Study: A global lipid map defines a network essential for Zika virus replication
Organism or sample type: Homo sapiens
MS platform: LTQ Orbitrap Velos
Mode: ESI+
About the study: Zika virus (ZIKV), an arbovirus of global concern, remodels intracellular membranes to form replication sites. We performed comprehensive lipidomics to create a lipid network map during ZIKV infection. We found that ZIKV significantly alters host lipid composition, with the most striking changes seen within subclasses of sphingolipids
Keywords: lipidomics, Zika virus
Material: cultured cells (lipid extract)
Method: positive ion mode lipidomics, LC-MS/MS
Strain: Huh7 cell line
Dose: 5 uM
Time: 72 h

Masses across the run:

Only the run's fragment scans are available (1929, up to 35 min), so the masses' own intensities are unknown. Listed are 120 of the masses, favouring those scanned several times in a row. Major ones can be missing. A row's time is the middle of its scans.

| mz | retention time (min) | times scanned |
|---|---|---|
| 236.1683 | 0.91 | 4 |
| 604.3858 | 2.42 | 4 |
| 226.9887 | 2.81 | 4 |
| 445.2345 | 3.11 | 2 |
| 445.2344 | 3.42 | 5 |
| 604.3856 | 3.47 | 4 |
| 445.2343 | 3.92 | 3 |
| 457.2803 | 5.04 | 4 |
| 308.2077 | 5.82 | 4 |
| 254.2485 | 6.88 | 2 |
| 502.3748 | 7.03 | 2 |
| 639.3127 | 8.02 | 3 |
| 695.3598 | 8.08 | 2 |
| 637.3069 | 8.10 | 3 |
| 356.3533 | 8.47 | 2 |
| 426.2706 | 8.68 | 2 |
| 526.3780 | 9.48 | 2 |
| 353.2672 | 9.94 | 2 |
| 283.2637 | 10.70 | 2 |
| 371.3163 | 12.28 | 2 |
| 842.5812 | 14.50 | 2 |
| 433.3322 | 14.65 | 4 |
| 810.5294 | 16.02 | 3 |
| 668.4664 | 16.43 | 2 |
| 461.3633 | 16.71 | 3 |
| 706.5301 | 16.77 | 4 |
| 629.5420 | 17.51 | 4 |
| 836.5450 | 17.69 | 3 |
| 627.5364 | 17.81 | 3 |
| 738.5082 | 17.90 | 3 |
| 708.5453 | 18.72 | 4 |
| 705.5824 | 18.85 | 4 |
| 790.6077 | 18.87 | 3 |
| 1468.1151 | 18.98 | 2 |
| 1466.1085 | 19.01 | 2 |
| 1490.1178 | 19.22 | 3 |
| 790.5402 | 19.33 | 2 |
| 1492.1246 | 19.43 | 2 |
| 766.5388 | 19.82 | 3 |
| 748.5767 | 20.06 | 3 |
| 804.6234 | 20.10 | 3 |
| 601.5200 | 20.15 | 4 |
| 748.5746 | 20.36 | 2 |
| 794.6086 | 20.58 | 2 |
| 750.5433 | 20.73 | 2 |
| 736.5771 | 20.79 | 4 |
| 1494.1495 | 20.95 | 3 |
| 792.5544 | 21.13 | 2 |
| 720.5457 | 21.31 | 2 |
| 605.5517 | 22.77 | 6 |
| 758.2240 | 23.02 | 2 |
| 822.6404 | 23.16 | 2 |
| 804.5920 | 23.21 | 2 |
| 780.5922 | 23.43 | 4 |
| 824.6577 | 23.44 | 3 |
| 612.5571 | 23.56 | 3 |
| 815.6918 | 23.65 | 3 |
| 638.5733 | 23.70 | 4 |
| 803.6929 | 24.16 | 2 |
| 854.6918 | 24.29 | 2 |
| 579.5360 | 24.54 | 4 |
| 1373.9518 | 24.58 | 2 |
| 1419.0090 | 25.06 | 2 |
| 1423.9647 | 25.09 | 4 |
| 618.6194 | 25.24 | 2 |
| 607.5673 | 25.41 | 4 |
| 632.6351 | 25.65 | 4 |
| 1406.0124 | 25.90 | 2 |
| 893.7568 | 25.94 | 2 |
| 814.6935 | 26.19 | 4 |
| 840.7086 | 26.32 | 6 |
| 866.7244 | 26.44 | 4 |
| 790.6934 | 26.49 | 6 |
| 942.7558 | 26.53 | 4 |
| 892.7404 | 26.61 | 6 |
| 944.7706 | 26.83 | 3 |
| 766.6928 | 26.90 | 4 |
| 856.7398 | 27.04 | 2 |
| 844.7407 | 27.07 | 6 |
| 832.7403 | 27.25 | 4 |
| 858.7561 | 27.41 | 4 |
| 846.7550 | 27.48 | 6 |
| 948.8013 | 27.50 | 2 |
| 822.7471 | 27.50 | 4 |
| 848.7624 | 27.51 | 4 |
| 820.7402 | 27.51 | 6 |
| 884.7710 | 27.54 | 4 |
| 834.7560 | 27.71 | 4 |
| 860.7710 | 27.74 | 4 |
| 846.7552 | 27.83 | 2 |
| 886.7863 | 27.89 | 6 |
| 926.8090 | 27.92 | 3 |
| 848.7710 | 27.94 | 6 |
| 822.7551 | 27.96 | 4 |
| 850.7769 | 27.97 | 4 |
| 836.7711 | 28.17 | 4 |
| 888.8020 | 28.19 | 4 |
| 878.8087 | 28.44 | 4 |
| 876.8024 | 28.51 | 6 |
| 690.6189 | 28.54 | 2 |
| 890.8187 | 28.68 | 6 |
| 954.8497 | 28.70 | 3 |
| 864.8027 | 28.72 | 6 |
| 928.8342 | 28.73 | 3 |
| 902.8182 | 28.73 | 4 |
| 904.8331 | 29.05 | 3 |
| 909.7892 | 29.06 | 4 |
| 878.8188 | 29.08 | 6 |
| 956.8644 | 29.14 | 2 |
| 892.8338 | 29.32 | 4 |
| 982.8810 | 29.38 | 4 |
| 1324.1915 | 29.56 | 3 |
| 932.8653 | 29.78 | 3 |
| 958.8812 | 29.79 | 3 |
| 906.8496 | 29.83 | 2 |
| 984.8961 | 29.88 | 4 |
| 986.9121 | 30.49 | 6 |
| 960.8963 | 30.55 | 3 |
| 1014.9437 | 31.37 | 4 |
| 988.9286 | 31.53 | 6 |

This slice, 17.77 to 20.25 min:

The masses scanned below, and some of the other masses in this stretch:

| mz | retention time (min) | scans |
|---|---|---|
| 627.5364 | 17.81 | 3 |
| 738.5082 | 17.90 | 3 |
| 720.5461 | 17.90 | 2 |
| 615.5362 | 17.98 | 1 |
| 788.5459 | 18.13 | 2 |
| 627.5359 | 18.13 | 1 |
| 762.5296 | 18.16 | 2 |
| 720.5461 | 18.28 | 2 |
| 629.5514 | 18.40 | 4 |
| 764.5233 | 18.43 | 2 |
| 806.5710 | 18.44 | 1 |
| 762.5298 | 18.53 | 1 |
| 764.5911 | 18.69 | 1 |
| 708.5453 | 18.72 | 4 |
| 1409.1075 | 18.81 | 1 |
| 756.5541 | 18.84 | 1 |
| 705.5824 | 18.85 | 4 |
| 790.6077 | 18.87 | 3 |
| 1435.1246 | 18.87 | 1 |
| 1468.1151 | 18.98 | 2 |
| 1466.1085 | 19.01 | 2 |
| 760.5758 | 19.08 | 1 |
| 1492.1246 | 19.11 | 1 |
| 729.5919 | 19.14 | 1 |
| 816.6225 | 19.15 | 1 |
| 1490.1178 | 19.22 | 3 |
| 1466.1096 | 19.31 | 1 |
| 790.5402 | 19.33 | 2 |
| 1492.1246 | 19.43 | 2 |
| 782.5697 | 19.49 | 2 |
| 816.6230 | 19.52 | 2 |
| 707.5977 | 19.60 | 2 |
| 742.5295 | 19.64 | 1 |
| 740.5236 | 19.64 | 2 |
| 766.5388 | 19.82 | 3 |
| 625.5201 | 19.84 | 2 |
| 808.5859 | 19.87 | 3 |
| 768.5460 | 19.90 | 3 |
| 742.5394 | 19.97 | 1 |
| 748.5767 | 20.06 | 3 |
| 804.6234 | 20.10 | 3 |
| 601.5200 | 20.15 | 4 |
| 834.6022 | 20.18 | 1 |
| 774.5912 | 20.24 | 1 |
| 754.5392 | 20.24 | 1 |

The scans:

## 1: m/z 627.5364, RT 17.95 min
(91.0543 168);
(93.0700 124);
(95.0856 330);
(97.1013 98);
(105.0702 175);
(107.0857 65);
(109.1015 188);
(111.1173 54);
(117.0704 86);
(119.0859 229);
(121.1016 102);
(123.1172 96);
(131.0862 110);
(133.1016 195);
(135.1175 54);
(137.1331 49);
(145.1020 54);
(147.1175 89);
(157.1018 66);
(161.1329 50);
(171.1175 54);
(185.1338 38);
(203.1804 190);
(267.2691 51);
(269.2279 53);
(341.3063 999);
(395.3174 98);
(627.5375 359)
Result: Tentative composition C41H71O4+.
Fragment ions: m/z 627.5375 C41H71O4+ precursor; m/z 395.3174 C24H43O4+; m/z 341.3063 C21H41O3+; m/z 269.2279 C20H29+; m/z 267.2691 C18H35O+; m/z 203.1804 C15H23+; m/z 171.1175 C13H15+; m/z 161.1329 C12H17+; m/z 157.1018 C12H13+; m/z 147.1175 C11H15+; m/z 145.1020 C11H13+; m/z 137.1331 C10H17+; m/z 135.1175 C10H15+; m/z 133.1016 C10H13+; m/z 131.0862 C10H11+; m/z 123.1172 C9H15+; m/z 121.1016 C9H13+; m/z 119.0859 C9H11+; m/z 117.0704 C9H9+; m/z 111.1173 C8H15+; m/z 109.1015 C8H13+; m/z 107.0857 C8H11+; m/z 105.0702 C8H9+; m/z 97.1013 C7H13+; m/z 95.0856 C7H11+; m/z 93.0700 C7H9+; m/z 91.0543 C7H7+

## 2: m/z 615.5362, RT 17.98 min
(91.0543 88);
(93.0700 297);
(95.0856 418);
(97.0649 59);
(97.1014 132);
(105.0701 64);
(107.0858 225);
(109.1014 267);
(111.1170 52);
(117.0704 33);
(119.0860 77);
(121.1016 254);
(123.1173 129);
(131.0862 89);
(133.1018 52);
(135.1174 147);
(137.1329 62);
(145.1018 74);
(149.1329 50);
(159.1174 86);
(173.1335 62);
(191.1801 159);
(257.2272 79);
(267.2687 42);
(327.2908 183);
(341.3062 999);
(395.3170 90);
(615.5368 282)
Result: Tentative composition C40H71O4+. Estimated probability 0.87. Class: Glycerolipids.
Fragment ions: m/z 615.5368 C40H71O4+ precursor; m/z 395.3170 C24H43O4+; m/z 341.3062 C21H41O3+; m/z 327.2908 C20H39O3+; m/z 267.2687 C18H35O+; m/z 257.2272 C19H29+; m/z 191.1801 C14H23+; m/z 173.1335 C13H17+; m/z 159.1174 C12H15+; m/z 149.1329 C11H17+; m/z 145.1018 C11H13+; m/z 137.1329 C10H17+; m/z 135.1174 C10H15+; m/z 133.1018 C10H13+; m/z 131.0862 C10H11+; m/z 123.1173 C9H15+; m/z 121.1016 C9H13+; m/z 119.0860 C9H11+; m/z 111.1170 C8H15+; m/z 109.1014 C8H13+; m/z 107.0858 C8H11+; m/z 105.0701 C8H9+; m/z 97.1014 C7H13+; m/z 97.0649 C6H9O+; m/z 95.0856 C7H11+; m/z 93.0700 C7H9+; m/z 91.0543 C7H7+

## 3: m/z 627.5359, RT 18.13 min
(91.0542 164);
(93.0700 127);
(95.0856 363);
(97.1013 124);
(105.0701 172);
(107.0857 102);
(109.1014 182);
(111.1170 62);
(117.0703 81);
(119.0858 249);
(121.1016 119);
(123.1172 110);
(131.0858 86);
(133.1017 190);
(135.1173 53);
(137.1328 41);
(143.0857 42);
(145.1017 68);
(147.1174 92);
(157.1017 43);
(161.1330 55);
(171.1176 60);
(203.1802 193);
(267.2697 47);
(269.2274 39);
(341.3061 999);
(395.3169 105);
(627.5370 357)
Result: Tentative composition C41H71O4+.
Fragment ions: m/z 627.5370 C41H71O4+ precursor; m/z 395.3169 C24H43O4+; m/z 341.3061 C21H41O3+; m/z 267.2697 C18H35O+; m/z 203.1802 C15H23+; m/z 171.1176 C13H15+; m/z 161.1330 C12H17+; m/z 157.1017 C12H13+; m/z 147.1174 C11H15+; m/z 145.1017 C11H13+; m/z 143.0857 C11H11+; m/z 137.1328 C10H17+; m/z 135.1173 C10H15+; m/z 133.1017 C10H13+; m/z 131.0858 C10H11+; m/z 123.1172 C9H15+; m/z 121.1016 C9H13+; m/z 119.0858 C9H11+; m/z 117.0703 C9H9+; m/z 111.1170 C8H15+; m/z 109.1014 C8H13+; m/z 107.0857 C8H11+; m/z 105.0701 C8H9+; m/z 97.1013 C7H13+; m/z 95.0856 C7H11+; m/z 93.0700 C7H9+; m/z 91.0542 C7H7+

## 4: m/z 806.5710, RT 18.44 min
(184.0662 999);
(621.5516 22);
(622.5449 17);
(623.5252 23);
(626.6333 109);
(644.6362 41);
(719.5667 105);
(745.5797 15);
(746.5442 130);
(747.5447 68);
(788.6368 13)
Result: Probably PC 38:6, C46H80NO8P, as [M+H]+. A better scan would help confirm this. Estimated probability 0.84.
Fragment ions: m/z 719.5667 C43H78NO5P+•

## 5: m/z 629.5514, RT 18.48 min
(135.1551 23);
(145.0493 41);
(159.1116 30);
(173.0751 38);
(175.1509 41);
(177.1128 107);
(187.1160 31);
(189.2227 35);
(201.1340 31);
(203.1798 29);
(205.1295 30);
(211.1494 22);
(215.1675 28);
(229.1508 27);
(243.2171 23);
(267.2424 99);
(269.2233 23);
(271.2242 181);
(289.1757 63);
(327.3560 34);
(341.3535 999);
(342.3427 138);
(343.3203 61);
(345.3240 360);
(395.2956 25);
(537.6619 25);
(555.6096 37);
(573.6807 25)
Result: Tentative composition C41H73O4+. Some main peaks are unassigned, so the spectrum may be mixed.

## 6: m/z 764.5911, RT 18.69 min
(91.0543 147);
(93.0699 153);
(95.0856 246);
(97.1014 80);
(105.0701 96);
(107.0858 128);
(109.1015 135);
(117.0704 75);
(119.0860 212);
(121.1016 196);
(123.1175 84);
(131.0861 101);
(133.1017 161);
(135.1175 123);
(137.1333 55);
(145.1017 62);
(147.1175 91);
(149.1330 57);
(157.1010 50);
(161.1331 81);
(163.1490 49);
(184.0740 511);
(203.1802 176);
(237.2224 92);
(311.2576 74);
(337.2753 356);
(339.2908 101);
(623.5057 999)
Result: Fragments with one fitting formula: 161.1331 C12H17+, 149.1330 C11H17+, 147.1175 C11H15+, 145.1017 C11H13+, 137.1333 C10H17+, 135.1175 C10H15+, 133.1017 C10H13+, 131.0861 C10H11+, 123.1175 C9H15+, 121.1016 C9H13+, 119.0860 C9H11+, 117.0704 C9H9+, 109.1015 C8H13+, 107.0858 C8H11+, 105.0701 C8H9+, 97.1014 C7H13+, 95.0856 C7H11+, 93.0699 C7H9+, 91.0543 C7H7+. No confident formula. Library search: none.

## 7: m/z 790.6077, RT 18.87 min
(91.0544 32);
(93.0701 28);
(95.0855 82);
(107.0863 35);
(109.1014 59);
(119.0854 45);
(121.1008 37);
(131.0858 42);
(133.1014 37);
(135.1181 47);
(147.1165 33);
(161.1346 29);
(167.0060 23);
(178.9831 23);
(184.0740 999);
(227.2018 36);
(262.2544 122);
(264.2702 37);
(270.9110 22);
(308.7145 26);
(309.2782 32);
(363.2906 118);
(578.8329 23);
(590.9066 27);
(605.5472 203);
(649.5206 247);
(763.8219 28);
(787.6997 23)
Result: Fragments with one fitting formula: 109.1014 C8H13+, 95.0855 C7H11+. No confident formula. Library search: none.

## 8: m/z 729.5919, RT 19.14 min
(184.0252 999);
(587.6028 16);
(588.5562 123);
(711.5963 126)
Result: Tentative composition C41H82N2O6P+.

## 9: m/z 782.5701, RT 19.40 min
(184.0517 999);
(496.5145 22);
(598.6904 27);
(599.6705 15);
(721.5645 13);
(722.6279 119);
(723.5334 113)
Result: Tentative composition C44H81NO8P+. Estimated probability 0.75. Class: Glycerophospholipids.
Fragment ions: m/z 723.5334 C42H76O7P+ loss of C2H5NO; m/z 184.0517 C12H8O2+•

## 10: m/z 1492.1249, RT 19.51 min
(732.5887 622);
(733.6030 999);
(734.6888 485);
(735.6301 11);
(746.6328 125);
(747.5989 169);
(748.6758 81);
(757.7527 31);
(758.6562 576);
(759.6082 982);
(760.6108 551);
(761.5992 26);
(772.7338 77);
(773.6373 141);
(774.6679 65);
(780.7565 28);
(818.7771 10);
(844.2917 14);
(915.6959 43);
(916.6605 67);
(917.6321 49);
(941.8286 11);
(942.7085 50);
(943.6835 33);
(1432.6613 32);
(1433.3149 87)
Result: Tentative composition C82H161N2O16P2+. This ion alone may not settle the call. Some main peaks are unassigned, so the spectrum may be mixed.

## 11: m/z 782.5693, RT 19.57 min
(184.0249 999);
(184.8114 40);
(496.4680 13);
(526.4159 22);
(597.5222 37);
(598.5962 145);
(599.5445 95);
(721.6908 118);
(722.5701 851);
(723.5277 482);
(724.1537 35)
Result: Tentatively the lipid PC 36:4 (C44H80NO8P, [M+H]+).

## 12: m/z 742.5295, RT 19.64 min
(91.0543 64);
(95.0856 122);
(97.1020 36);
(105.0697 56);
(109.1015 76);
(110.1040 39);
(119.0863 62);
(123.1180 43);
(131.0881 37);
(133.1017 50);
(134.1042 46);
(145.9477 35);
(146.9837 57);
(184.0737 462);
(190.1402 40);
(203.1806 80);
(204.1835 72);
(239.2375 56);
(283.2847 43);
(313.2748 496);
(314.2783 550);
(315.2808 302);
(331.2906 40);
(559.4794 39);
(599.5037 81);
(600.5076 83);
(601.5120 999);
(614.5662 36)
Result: Tentative composition C41H75NO8P+. Estimated probability 0.87. Class: Glycerophospholipids. What was isolated is the M+2 isotope of that ion.

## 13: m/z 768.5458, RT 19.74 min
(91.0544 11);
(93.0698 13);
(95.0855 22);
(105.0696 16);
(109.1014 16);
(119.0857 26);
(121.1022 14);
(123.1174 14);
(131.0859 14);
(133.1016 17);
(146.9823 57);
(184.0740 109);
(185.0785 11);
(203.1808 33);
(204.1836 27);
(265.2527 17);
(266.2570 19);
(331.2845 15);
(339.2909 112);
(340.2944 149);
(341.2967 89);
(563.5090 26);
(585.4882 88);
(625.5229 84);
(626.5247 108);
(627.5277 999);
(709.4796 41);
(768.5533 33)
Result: Tentative composition C43H77NO8P+. Estimated probability 0.89. Class: Glycerophospholipids. What was isolated is the M+2 isotope of that ion.

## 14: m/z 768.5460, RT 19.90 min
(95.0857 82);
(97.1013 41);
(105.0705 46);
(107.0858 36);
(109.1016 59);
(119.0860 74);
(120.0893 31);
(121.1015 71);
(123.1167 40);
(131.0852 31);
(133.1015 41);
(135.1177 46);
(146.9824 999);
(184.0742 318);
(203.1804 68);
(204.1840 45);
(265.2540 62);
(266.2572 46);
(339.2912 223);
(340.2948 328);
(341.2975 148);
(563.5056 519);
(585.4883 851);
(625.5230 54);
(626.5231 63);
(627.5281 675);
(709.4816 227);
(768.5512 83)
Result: Tentative composition C43H77NO8P+. What was isolated is the M+2 isotope of that ion. Estimated probability 0.75.

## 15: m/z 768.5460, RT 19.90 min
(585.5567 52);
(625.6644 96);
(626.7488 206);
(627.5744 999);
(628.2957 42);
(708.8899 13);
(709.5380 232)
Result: Composition C43H77NO8P+; not identified further. Estimated probability 0.91. Class: Glycerophospholipids. What was isolated is the M+2 isotope of that ion.

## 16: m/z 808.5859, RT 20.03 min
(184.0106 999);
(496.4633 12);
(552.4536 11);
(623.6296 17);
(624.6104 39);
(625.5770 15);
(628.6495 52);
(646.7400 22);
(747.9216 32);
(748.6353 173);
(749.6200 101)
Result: Tentative composition C46H83NO8P+.

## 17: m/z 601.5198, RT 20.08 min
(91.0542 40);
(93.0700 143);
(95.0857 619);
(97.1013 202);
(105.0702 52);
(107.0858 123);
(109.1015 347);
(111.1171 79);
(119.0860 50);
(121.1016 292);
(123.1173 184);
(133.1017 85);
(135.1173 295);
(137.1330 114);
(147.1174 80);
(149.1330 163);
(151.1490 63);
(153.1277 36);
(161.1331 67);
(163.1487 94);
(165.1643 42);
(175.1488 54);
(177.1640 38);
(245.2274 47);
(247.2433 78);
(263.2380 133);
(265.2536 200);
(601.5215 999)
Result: Ion C39H69O4+, likely [M+H-H2O]+ of C39H70O5; structure open. Estimated probability 0.84.
Fragment ions: m/z 601.5215 C39H69O4+ precursor; m/z 265.2536 C18H33O+; m/z 263.2380 C18H31O+; m/z 247.2433 C18H31+; m/z 245.2274 C18H29+; m/z 177.1640 C13H21+; m/z 175.1488 C13H19+; m/z 165.1643 C12H21+; m/z 163.1487 C12H19+; m/z 161.1331 C12H17+; m/z 153.1277 C10H17O+; m/z 151.1490 C11H19+; m/z 149.1330 C11H17+; m/z 147.1174 C11H15+; m/z 137.1330 C10H17+; m/z 135.1173 C10H15+; m/z 133.1017 C10H13+; m/z 123.1173 C9H15+; m/z 121.1016 C9H13+; m/z 119.0860 C9H11+; m/z 111.1171 C8H15+; m/z 109.1015 C8H13+; m/z 107.0858 C8H11+; m/z 105.0702 C8H9+; m/z 97.1013 C7H13+; m/z 95.0857 C7H11+; m/z 93.0700 C7H9+; m/z 91.0542 C7H7+

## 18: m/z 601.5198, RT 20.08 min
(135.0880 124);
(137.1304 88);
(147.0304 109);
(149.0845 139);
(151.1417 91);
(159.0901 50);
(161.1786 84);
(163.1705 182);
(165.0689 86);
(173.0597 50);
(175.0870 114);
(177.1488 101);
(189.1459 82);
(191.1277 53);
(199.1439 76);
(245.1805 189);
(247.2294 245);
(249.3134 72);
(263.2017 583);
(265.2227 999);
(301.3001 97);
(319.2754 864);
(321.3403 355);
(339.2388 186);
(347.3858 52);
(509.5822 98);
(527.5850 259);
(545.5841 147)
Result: Tentative composition C39H69O4+. A better scan would help confirm this. Some main peaks are unassigned, so the spectrum may be mixed.

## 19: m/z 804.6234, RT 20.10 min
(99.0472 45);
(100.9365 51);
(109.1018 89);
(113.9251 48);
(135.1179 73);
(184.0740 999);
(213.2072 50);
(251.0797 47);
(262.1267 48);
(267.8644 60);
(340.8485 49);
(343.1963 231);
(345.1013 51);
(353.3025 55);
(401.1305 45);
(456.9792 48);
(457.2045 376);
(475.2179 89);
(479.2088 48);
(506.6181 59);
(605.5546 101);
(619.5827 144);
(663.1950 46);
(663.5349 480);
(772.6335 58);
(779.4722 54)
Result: Fragments with one fitting formula: 135.1179 C10H15+, 109.1018 C8H13+. No confident formula. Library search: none.

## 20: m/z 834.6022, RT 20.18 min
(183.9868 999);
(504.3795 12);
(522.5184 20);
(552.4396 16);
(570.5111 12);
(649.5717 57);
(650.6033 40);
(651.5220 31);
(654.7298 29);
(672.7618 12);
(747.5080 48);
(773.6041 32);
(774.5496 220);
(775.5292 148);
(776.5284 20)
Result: Tentative composition C48H85NO8P+. A better scan would help confirm this.

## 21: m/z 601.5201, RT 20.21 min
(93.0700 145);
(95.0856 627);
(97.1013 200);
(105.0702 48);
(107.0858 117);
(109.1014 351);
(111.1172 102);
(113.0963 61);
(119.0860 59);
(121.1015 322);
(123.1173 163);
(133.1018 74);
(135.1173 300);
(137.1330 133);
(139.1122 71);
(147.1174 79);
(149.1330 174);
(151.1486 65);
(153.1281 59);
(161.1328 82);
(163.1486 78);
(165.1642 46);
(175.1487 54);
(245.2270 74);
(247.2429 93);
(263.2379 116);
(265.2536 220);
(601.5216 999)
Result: Ion C39H69O4+, likely [M+H-H2O]+ of C39H70O5; structure open. Estimated probability 0.84.
Fragment ions: m/z 601.5216 C39H69O4+ precursor; m/z 265.2536 C18H33O+; m/z 263.2379 C18H31O+; m/z 247.2429 C18H31+; m/z 245.2270 C18H29+; m/z 175.1487 C13H19+; m/z 165.1642 C12H21+; m/z 163.1486 C12H19+; m/z 161.1328 C12H17+; m/z 153.1281 C10H17O+; m/z 151.1486 C11H19+; m/z 149.1330 C11H17+; m/z 147.1174 C11H15+; m/z 139.1122 C9H15O+; m/z 137.1330 C10H17+; m/z 135.1173 C10H15+; m/z 133.1018 C10H13+; m/z 123.1173 C9H15+; m/z 121.1015 C9H13+; m/z 119.0860 C9H11+; m/z 113.0963 C7H13O+; m/z 111.1172 C8H15+; m/z 109.1014 C8H13+; m/z 107.0858 C8H11+; m/z 105.0702 C8H9+; m/z 97.1013 C7H13+; m/z 95.0856 C7H11+; m/z 93.0700 C7H9+

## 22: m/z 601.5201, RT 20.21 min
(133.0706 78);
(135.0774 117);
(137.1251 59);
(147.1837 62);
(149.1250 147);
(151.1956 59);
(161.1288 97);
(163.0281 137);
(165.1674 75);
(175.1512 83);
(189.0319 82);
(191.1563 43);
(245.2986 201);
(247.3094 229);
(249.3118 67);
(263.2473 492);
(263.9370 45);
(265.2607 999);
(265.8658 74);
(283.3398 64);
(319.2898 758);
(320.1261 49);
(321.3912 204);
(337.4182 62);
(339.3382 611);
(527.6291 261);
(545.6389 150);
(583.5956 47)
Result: Tentative composition C39H69O4+. Some main peaks are unassigned, so the spectrum may be mixed.

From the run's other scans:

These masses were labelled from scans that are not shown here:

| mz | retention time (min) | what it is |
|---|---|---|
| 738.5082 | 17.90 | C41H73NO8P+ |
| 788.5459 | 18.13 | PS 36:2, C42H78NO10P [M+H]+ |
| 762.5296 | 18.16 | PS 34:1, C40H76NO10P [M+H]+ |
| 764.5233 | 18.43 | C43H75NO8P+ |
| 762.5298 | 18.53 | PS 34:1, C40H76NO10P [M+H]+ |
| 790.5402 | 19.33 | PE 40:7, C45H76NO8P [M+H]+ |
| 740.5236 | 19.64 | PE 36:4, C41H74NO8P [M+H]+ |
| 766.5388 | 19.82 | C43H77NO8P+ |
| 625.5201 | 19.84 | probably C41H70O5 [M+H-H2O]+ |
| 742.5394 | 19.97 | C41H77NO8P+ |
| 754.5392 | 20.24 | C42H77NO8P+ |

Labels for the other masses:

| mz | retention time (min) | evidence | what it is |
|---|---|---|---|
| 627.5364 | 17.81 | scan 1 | tentatively C41H71O4+ |
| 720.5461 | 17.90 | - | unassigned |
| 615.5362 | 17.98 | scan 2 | tentatively C40H71O4+ |
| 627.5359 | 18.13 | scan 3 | tentatively C41H71O4+ |
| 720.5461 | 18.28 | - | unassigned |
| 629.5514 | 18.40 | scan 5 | tentatively C41H73O4+ (the spectrum may be mixed) |
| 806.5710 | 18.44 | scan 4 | likely PC 38:6, C46H80NO8P [M+H]+ |
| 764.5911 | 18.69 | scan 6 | unassigned |
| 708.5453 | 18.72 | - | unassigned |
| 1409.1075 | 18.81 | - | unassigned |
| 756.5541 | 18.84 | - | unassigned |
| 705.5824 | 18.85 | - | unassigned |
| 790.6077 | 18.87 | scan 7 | unassigned |
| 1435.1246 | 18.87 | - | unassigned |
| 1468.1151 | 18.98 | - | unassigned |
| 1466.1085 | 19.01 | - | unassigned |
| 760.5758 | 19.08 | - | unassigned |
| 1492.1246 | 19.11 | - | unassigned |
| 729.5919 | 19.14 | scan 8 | tentatively C41H82N2O6P+ |
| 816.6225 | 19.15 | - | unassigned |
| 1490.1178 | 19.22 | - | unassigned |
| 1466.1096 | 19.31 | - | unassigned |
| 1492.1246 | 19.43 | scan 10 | tentatively C82H161N2O16P2+ (the spectrum may be mixed) |
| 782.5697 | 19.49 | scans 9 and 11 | tentatively PC 36:4, C44H80NO8P [M+H]+ |
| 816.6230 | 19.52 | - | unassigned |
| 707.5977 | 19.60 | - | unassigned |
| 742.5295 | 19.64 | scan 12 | perhaps an isotope peak of C41H75NO8P+ |
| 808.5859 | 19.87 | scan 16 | tentatively C46H83NO8P+ |
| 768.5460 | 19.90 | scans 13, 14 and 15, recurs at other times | perhaps an isotope peak of C43H77NO8P+ (perhaps background, or a peak's tail) |
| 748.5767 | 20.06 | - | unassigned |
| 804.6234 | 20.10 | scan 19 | unassigned |
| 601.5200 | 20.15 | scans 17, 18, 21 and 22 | probably C39H70O5 [M+H-H2O]+ |
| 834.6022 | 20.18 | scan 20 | tentatively C48H85NO8P+ |
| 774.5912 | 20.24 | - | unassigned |